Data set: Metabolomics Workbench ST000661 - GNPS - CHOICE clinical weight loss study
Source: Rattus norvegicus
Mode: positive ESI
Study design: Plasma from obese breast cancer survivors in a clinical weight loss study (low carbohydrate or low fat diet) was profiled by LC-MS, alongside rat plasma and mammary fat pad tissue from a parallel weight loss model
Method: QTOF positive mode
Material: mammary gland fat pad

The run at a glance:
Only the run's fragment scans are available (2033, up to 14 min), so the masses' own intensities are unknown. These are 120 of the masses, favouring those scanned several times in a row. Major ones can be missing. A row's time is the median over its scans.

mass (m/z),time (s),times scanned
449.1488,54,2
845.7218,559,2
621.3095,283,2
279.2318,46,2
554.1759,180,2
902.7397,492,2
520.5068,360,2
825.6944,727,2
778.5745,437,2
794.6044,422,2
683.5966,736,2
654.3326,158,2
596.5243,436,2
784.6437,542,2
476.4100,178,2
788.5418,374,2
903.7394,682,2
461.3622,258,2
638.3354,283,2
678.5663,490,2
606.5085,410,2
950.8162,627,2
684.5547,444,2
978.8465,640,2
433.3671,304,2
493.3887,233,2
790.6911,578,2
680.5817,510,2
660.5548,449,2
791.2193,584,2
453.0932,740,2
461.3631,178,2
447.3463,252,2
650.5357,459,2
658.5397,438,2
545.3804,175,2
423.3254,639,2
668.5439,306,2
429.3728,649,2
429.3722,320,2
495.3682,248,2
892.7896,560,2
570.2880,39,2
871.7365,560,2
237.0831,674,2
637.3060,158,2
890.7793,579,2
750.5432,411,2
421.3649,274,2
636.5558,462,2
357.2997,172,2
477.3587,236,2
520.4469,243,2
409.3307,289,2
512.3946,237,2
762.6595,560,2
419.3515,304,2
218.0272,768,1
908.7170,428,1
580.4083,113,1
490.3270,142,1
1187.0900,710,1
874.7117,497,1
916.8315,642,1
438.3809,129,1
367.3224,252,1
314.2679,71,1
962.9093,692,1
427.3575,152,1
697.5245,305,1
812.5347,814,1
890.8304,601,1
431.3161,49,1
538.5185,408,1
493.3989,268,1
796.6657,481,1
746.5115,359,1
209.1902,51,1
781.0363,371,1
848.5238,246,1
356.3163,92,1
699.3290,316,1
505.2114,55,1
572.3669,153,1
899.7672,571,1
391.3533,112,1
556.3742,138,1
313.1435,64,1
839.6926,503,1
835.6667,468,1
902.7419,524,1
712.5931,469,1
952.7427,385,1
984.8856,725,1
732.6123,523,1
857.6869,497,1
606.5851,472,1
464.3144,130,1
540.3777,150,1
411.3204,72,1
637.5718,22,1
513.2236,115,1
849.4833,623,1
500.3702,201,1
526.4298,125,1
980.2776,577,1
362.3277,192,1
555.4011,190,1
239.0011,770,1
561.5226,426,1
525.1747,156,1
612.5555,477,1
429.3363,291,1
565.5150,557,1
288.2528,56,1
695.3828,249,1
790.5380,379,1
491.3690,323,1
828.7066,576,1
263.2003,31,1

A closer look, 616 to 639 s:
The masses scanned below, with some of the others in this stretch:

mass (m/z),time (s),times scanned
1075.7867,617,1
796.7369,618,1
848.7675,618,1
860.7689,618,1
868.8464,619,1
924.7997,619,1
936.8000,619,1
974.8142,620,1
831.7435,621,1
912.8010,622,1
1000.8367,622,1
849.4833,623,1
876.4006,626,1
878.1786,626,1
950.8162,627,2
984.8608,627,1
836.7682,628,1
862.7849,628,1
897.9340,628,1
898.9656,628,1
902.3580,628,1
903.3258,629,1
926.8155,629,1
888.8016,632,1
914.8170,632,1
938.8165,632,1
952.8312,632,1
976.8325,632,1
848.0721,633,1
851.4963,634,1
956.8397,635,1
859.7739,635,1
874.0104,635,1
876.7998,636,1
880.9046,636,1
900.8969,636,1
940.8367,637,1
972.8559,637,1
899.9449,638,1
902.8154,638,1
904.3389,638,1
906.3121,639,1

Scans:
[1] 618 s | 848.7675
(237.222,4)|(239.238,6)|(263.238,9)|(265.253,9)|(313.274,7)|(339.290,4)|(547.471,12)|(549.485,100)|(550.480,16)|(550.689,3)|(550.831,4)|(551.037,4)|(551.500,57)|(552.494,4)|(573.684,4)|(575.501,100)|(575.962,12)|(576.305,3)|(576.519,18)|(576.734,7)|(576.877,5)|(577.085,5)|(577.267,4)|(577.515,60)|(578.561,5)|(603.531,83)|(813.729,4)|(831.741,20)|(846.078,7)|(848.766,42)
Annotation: Assigned product ions: 831.741 C53H99O6+, 576.519 C33H70NO6+, 547.471 C35H63O4+. triacylglycerol; TG 50:2; C53H98O6; [M+NH4]+.

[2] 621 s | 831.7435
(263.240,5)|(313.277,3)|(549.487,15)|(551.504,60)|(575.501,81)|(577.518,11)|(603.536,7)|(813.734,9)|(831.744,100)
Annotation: Elutes with scan 1, and the two masses fit one molecule, C53H98O6, as [M+NH4]+ there and [M+H]+ here. So this ion is probably C53H99O6+.

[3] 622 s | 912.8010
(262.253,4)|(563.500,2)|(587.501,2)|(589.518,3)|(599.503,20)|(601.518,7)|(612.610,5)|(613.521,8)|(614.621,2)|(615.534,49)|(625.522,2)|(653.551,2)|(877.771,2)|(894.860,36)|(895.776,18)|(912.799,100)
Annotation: Assigned product ions: 895.776 C58H103O6+, 615.534 C40H71O4+, 613.521 C40H69O4+, 599.503 C39H67O4+. [M+NH4]+ of TG 55:5, C58H102O6 (rule-based lipid annotation).

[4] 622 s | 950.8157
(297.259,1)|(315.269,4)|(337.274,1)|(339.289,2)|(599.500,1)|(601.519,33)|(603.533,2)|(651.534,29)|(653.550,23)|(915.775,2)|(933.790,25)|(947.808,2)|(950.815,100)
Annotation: triacylglycerol; TG 58:7; C61H104O6; [M+NH4]+.

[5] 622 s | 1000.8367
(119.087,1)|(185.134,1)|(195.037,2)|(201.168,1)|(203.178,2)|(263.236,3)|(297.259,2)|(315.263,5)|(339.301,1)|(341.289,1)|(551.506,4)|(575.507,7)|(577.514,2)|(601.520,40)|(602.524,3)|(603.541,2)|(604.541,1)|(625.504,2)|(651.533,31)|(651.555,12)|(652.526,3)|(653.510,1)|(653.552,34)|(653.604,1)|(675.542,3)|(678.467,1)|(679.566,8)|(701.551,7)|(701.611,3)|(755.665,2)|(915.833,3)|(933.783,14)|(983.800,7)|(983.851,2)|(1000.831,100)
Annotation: Ion formula C65H110NO6+; adduct and structure open. (p = 0.92) Likely class: Glycerolipids. A better scan would help confirm this.

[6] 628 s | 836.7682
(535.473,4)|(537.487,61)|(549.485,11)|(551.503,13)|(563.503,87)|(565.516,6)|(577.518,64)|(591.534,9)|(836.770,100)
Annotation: Level 3: TG 49:1 | C52H98O6 | [M+NH4]+.

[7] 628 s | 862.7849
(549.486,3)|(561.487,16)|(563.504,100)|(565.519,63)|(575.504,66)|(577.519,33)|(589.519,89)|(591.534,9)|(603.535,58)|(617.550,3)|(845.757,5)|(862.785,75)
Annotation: Assigned ions: 589.519 C38H69O4+, 563.504 C36H67O4+. Lipid: TG 51:2 (C54H100O6, [M+NH4]+). Sum composition; the individual chains are not resolved.

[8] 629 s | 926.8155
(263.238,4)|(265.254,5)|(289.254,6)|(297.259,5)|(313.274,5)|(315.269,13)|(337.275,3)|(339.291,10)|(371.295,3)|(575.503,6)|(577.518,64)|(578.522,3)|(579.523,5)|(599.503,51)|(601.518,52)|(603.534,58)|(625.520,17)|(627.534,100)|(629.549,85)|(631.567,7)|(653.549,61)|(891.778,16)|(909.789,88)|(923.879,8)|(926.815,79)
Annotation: Fragments: 909.789 C59H105O6+, 629.549 C41H73O4+, 627.534 C41H71O4+. Level 3: TG 56:5 | C59H104O6 | [M+NH4]+.

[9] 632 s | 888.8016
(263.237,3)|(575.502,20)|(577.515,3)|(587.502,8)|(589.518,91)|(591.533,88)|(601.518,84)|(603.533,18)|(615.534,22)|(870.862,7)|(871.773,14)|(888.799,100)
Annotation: Peaks explained: 591.533 C38H71O4+, 589.518 C38H69O4+. Level 3: TG 53:3 | C56H102O6 | [M+NH4]+. Sum composition; the individual chains are not resolved.

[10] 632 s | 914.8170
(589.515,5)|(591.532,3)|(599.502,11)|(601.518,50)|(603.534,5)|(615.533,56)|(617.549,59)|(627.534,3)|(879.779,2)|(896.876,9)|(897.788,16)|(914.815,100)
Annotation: Lipid: TG 55:4 (C58H104O6, [M+NH4]+).

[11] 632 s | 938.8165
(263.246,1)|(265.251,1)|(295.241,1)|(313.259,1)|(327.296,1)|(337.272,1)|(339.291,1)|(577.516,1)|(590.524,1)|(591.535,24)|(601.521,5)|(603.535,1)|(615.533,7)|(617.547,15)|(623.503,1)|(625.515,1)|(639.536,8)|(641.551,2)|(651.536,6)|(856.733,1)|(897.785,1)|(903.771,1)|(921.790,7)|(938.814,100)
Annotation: [M+NH4]+ of TG 57:6, C60H104O6 (rule-based lipid annotation). Only the total of carbons and double bonds is known.

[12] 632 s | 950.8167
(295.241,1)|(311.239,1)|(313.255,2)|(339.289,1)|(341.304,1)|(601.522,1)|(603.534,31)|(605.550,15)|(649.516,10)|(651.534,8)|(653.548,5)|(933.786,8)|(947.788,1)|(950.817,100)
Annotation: Ion formula C61H108NO6+; adduct and structure open. (p = 0.99)

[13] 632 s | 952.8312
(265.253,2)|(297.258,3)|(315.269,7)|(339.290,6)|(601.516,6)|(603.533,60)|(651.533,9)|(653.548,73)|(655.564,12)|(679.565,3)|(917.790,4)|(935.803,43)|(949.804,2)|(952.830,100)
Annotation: [M+NH4]+ of TG 58:6, C61H106O6 (rule-based lipid annotation). Sum composition; the individual chains are not resolved.

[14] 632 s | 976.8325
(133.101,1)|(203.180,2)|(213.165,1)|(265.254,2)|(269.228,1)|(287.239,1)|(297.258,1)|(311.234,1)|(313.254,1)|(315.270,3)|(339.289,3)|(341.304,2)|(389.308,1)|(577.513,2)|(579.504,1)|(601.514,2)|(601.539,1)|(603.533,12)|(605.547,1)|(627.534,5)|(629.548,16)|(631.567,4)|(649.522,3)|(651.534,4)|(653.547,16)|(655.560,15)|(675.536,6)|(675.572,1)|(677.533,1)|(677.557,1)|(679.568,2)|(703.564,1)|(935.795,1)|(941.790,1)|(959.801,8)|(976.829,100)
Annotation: Ion formula C63H110NO6+; adduct and structure open. (p = 0.99)

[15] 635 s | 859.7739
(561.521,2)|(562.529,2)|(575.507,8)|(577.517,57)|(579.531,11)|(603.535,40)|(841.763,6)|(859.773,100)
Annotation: Assigned product ions: 841.763 C55H101O5+, 603.535 C39H71O4+, 575.507 C37H67O4+. Ion formula C55H103O6+; adduct and structure open.

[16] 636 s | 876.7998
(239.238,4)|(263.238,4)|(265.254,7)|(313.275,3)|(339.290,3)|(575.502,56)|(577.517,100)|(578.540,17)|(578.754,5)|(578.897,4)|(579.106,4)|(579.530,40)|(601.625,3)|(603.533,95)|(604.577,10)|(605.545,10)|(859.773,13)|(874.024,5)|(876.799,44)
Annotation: triacylglycerol; TG 52:2; C55H102O6; [M+NH4]+. Only the total of carbons and double bonds is known.

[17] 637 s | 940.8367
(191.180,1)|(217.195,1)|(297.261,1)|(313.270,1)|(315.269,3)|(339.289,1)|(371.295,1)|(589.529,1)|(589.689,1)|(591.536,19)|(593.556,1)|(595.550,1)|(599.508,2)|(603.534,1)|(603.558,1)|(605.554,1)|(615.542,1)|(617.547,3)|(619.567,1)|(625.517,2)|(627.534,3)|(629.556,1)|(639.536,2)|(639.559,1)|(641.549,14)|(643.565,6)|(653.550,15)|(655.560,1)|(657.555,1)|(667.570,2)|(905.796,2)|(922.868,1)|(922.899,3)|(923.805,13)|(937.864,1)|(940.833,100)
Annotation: [M+NH4]+ of TG 57:5, C60H106O6 (rule-based lipid annotation). Only the total of carbons and double bonds is known.

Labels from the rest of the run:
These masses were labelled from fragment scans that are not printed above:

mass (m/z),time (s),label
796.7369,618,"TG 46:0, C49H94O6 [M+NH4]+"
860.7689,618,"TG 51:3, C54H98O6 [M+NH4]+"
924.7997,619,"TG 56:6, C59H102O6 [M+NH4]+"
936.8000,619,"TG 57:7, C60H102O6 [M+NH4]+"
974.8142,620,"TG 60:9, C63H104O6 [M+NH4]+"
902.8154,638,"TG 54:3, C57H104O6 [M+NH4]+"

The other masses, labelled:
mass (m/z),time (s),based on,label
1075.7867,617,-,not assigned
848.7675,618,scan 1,"TG 50:2, C53H98O6 [M+NH4]+"
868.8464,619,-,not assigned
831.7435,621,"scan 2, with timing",probably [M+H]+ of the molecule that gives 848.7675 (TG 50:2)
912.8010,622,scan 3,"TG 55:5, C58H102O6 [M+NH4]+"
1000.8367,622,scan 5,probably C65H110NO6+
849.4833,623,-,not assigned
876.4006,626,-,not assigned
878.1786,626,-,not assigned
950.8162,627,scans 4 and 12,"TG 58:7, C61H104O6 [M+NH4]+"
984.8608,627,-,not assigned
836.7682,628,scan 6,"TG 49:1, C52H98O6 [M+NH4]+"
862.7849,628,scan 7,"TG 51:2, C54H100O6 [M+NH4]+"
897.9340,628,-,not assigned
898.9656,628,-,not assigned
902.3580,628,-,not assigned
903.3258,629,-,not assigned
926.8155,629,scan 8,"TG 56:5, C59H104O6 [M+NH4]+"
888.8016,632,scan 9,"TG 53:3, C56H102O6 [M+NH4]+"
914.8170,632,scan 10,"TG 55:4, C58H104O6 [M+NH4]+"
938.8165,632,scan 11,"TG 57:6, C60H104O6 [M+NH4]+"
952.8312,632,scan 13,"TG 58:6, C61H106O6 [M+NH4]+"
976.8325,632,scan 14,C63H110NO6+
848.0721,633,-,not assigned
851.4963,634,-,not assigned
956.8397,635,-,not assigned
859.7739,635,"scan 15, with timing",probably [M+H]+ of the molecule that gives 876.7998 (TG 52:2)
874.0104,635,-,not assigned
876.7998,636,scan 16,"TG 52:2, C55H102O6 [M+NH4]+"
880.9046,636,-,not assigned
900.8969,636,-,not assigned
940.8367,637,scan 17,"TG 57:5, C60H106O6 [M+NH4]+"
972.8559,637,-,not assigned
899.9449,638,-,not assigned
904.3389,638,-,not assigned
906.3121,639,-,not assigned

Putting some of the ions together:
- At 618 s, 2 masses probably come from one molecule, TG 50:2 (C53H98O6): 848.7675 [M+NH4]+ and 831.7435 [M+H]+.
- At 636 s, 2 masses probably come from one molecule, TG 52:2 (C55H102O6): 876.7998 [M+NH4]+ and 859.7739 [M+H]+.